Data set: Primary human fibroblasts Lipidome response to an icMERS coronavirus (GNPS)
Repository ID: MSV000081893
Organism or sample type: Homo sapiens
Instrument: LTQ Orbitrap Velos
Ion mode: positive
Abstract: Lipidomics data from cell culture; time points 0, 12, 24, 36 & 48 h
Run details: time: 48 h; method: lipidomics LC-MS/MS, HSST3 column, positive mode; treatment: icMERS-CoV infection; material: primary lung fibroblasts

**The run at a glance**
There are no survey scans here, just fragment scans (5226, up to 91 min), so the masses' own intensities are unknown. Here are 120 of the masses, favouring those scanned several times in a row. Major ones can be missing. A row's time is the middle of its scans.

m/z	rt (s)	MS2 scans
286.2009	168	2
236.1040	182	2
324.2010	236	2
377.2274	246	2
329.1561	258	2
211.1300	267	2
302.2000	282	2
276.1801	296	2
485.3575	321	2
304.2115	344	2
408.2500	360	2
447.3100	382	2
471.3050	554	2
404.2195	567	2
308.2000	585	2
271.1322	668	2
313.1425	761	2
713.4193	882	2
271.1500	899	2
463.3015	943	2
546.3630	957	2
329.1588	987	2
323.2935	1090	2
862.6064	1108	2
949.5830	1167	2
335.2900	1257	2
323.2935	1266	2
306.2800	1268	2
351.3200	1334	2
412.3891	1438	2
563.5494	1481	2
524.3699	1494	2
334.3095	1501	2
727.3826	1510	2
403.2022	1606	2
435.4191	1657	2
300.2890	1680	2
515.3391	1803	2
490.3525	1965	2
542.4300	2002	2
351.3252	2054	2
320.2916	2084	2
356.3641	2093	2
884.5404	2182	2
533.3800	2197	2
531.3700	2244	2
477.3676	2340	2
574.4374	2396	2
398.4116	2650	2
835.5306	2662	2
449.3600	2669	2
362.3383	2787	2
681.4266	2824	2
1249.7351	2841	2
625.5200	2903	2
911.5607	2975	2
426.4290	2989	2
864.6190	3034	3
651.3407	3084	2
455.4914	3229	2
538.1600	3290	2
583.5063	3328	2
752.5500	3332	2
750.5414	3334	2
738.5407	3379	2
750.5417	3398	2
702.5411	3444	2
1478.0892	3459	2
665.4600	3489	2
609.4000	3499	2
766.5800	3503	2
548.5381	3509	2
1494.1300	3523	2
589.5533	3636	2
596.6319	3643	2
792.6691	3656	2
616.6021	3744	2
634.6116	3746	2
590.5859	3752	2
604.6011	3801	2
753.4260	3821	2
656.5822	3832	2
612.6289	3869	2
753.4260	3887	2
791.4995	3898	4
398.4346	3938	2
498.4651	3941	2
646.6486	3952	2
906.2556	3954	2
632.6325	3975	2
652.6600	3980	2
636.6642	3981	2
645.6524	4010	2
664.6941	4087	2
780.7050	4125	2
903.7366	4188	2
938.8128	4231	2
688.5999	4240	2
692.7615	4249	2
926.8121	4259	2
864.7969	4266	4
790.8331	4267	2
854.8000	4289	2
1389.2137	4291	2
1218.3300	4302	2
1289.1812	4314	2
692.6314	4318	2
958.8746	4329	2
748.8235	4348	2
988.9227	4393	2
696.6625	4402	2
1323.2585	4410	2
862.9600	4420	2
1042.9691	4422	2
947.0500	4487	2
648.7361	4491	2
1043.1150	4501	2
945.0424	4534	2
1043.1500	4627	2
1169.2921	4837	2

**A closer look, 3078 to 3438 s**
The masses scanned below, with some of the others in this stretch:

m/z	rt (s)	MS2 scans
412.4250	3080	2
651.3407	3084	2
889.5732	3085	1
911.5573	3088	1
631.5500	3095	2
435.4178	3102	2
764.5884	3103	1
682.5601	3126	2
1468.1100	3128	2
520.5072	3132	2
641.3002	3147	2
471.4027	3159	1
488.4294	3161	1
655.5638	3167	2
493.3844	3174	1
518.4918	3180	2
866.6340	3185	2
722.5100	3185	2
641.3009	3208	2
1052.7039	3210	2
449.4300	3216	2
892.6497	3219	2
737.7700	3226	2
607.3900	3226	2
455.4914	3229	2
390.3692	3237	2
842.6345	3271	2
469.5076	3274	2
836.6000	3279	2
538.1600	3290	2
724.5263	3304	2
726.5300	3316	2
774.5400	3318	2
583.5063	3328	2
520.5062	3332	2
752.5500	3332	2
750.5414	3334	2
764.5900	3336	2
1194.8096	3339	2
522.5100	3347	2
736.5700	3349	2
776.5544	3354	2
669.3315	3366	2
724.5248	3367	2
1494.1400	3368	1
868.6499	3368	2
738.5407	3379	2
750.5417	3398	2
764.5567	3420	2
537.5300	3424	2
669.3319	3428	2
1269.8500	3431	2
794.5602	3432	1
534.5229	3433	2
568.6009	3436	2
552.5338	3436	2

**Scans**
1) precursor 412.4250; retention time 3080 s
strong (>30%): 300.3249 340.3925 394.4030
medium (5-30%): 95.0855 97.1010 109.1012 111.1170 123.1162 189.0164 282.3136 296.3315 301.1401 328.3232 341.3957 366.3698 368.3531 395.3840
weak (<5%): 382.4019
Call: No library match. No confident formula. Fragments with one fitting formula: 123.1162 C9H15+, 111.1170 C8H15+, 109.1012 C8H13+, 97.1010 C7H13+, 95.0855 C7H11+.

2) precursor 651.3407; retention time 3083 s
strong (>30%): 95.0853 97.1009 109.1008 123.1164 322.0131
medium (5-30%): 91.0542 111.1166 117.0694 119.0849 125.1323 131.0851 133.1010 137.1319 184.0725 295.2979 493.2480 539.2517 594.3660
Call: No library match. No confident formula. Fragments with one fitting formula: 137.1319 C10H17+, 133.1010 C10H13+, 131.0851 C10H11+, 125.1323 C9H17+, 123.1164 C9H15+, 119.0849 C9H11+, 117.0694 C9H9+, 111.1166 C8H15+, 109.1008 C8H13+, 97.1009 C7H13+, 95.0853 C7H11+, 91.0542 C7H7+.

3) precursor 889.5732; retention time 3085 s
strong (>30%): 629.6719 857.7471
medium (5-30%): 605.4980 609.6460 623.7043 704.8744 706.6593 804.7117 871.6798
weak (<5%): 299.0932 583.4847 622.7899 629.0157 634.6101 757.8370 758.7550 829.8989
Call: Tentative composition C47H86O13P+. This scan alone may not settle the call. Some main peaks are unassigned, so the spectrum may be mixed.

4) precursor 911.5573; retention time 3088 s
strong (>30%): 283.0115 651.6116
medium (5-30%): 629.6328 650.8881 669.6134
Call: Tentative composition C49H84O13P+. This scan alone may not settle the call.

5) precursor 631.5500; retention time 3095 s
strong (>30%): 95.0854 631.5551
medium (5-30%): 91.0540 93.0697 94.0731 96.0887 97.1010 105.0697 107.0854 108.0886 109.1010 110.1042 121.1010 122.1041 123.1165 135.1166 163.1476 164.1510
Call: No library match. No confident formula. Fragments with one fitting formula: 163.1476 C12H19+, 135.1166 C10H15+, 123.1165 C9H15+, 121.1010 C9H13+, 109.1010 C8H13+, 107.0854 C8H11+, 105.0697 C8H9+, 97.1010 C7H13+, 95.0854 C7H11+, 93.0697 C7H9+, 91.0540 C7H7+. Often a marker: 91.0540 (benzyl or tropylium); isomers are possible.

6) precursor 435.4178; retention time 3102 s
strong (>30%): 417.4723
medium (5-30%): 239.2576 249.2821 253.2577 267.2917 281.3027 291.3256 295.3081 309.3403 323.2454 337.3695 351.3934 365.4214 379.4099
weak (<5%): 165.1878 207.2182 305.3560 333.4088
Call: Ion formula C29H55O2+; adduct and structure open. This scan alone may not settle the call. Some main peaks are unassigned, so the spectrum may be mixed.

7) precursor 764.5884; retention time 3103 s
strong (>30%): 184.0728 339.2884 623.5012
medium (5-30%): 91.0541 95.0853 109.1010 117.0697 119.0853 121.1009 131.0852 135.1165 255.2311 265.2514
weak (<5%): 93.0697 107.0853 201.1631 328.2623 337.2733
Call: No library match. No confident formula. Fragments with one fitting formula: 135.1165 C10H15+, 131.0852 C10H11+, 121.1009 C9H13+, 119.0853 C9H11+, 117.0697 C9H9+, 109.1010 C8H13+, 95.0853 C7H11+, 91.0541 C7H7+.

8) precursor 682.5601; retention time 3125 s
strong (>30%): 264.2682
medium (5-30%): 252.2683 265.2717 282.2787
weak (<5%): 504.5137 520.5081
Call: A weak lead: HexCer 34:1;O2, C40H77NO8, [M+H-H2O]+.
Peak assignments:
  252.2683 C17H34N+
  264.2682 C18H34N+
  282.2787 C18H36NO+
  504.5137 C34H66NO+

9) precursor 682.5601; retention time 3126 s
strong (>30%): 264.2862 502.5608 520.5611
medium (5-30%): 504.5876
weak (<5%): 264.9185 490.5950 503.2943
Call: Reads as inorganic or metal-containing ion.

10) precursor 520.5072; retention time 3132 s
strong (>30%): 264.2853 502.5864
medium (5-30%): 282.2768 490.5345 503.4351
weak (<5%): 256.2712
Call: Tentative composition C34H66NO2+. This scan alone may not settle the call. Some main peaks are unassigned, so the spectrum may be mixed.

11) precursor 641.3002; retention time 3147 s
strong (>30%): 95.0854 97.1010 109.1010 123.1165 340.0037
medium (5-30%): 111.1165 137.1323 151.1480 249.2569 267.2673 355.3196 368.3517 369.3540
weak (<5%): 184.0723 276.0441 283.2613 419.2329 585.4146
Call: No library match. No confident formula. Fragments with one fitting formula: 151.1480 C11H19+, 137.1323 C10H17+, 123.1165 C9H15+, 111.1165 C8H15+, 109.1010 C8H13+, 97.1010 C7H13+, 95.0854 C7H11+.

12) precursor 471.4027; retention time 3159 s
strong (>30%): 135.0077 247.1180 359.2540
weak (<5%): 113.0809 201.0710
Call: Tentative composition C28H55O5+. This scan alone may not settle the call. Some main peaks are unassigned, so the spectrum may be mixed.

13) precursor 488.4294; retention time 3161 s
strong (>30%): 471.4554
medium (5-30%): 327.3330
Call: Tentative composition C28H58NO5+. This scan alone may not settle the call. Some main peaks are unassigned, so the spectrum may be mixed.

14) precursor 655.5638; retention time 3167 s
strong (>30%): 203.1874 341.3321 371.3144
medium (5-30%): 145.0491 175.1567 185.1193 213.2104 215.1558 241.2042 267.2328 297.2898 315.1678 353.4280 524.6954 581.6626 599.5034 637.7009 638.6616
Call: Ion formula C43H75O4+; adduct and structure open. This scan alone may not settle the call. Some main peaks are unassigned, so the spectrum may be mixed.

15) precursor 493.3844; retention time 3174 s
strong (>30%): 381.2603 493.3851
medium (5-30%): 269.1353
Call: Ion C28H54NaO5+, likely [M+Na]+ of C28H54O5; structure open.
Peak assignments:
  269.1353 C12H22NaO5+
  381.2603 C20H38NaO5+
  493.3851 precursor
Possible structures for C28H54O5 [M+Na]+ (probability):
  dioctyl 2-(8-hydroxyoctyl)-2-methylpropanedioate, CCCCCCCCOC(=O)C(C)(CCCCCCCCO)C(=O)OCCCCCCCC, p=0.05
  2-ethylhexyl 6-[6-(2-ethylhexoxy)-6-oxohexoxy]hexanoate, CCCCC(CC)COC(=O)CCCCCOCCCCCC(=O)OCC(CC)CCCC, p=0.05
  not listed, p=0.90

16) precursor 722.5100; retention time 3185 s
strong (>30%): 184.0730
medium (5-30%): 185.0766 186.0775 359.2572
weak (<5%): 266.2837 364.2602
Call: Ion formula C41H73NO7P+; adduct and structure open. Likely class: Glycerophospholipids.
Peak assignments:
  184.0730 C5H15NO4P+
  359.2572 C23H35O3+
  364.2602 C18H39NO4P+

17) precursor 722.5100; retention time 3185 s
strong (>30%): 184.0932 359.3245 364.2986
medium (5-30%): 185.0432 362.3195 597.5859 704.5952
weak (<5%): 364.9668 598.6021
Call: Ion formula C41H73NO7P+; adduct and structure open. This scan alone may not settle the call.

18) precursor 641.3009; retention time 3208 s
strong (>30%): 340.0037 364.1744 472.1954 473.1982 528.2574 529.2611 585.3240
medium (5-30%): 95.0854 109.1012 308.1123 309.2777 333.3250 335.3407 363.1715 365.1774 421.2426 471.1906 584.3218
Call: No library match. No confident formula. Fragments with one fitting formula: 109.1012 C8H13+, 95.0854 C7H11+.

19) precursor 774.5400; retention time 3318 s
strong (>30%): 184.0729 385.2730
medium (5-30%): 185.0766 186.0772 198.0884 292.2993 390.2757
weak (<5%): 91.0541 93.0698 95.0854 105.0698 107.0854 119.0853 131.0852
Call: Ion formula C45H77NO7P+; adduct and structure open. Likely class: Glycerophospholipids.
Peak assignments:
  93.0698 C7H9+
  184.0729 C5H15NO4P+
  198.0884 C6H17NO4P+
  292.2993 C20H38N+
  390.2757 C20H41NO4P+

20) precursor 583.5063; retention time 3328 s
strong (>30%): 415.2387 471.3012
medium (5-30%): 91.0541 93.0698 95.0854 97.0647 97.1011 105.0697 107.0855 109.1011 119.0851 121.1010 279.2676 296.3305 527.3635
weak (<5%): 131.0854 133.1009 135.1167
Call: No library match. No confident formula. Fragments with one fitting formula: 121.1010 C9H13+, 119.0851 C9H11+, 109.1011 C8H13+, 107.0855 C8H11+, 105.0697 C8H9+, 97.1011 C7H13+, 95.0854 C7H11+, 93.0698 C7H9+, 91.0541 C7H7+.

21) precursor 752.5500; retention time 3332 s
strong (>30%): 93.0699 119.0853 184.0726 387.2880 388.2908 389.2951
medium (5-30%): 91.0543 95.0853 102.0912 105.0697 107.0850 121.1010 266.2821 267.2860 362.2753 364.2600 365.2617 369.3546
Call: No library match. No confident formula. Fragments with one fitting formula: 121.1010 C9H13+, 119.0853 C9H11+, 107.0850 C8H11+, 105.0697 C8H9+, 95.0853 C7H11+, 93.0699 C7H9+, 91.0543 C7H7+. Often a marker: 91.0543 (benzyl or tropylium); isomers are possible.

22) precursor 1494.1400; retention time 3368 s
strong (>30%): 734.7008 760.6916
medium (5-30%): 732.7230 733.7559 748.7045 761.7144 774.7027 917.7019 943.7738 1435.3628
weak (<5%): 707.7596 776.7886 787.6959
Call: Tentative composition C80H164N2NaO16P2+. This ion alone may not settle the call. Some main peaks are unassigned, so the spectrum may be mixed.

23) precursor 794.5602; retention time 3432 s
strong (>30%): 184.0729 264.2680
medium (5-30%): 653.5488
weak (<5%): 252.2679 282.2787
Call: Ion formula C45H81NO8P+; adduct and structure open.
Peak assignments:
  184.0729 C5H15NO4P+
  264.2680 C18H34N+
  653.5488 C43H73O4+

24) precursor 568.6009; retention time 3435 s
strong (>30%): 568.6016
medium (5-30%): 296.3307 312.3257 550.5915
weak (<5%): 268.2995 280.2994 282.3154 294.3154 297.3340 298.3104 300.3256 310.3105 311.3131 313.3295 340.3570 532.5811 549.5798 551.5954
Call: Ion C37H78NO2+, likely [M+H]+ of C37H77NO2; structure open.
Peak assignments:
  268.2995 C18H38N+
  280.2994 C19H38N+
  294.3154 C20H40N+
  296.3307 C20H42N+
  298.3104 C19H40NO+
  300.3256 C19H42NO+
  310.3105 C20H40NO+
  312.3257 C20H42NO+
  532.5811 C37H74N+
  550.5915 C37H76NO+
  568.6016 precursor
Possible structures for C37H77NO2 [M+H]+ (probability):
  1-[2-hydroxyoctadecyl(methyl)amino]octadecan-2-ol, CCCCCCCCCCCCCCCCC(O)CN(C)CC(O)CCCCCCCCCCCCCCCC, p=0.34
  CCCCCCCCCCCCCCCCCC[N+](C)([O-])CC(O)CCCCCCCCCCCCCCCC (in silico), p=0.06
  not listed, p=0.60

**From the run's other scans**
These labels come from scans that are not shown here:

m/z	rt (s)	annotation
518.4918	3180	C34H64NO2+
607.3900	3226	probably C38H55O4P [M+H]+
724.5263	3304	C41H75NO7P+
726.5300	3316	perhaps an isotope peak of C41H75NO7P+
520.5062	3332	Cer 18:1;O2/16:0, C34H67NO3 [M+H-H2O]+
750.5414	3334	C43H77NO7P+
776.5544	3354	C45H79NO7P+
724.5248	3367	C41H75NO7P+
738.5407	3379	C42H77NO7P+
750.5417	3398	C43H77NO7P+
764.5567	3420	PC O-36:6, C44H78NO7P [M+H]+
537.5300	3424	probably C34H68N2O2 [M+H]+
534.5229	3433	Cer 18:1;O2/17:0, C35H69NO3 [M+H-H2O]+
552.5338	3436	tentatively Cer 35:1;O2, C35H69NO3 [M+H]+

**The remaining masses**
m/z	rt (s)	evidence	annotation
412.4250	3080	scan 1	unknown
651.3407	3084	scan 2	unknown
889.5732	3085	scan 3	tentatively C47H86O13P+ (the spectrum may be mixed)
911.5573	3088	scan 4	tentatively C49H84O13P+
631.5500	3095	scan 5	unknown
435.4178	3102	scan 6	probably C29H55O2+ (the spectrum may be mixed)
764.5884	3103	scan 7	unknown
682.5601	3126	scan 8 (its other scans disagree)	tentatively HexCer 34:1;O2, C40H77NO8 [M+H-H2O]+
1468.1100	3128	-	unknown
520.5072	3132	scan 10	tentatively C34H66NO2+ (the spectrum may be mixed)
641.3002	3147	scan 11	unknown
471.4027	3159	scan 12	tentatively C28H55O5+ (the spectrum may be mixed)
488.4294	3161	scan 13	tentatively C28H58NO5+ (the spectrum may be mixed)
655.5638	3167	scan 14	probably C43H75O4+ (the spectrum may be mixed)
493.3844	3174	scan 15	probably C28H54O5 [M+Na]+
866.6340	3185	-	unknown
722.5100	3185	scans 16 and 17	C41H73NO7P+
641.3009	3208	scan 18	unknown
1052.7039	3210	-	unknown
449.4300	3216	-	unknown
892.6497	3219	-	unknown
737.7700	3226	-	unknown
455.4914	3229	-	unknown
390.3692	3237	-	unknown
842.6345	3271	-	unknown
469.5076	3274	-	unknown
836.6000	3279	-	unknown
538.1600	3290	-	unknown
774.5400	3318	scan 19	C45H77NO7P+
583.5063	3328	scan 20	unknown
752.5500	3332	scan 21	unknown
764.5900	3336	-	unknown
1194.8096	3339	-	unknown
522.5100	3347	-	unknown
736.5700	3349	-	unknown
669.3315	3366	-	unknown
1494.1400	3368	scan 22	tentatively C80H164N2NaO16P2+ (the spectrum may be mixed)
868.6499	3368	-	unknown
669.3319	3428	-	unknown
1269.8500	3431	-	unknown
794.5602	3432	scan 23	C45H81NO8P+
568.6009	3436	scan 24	probably C37H77NO2 [M+H]+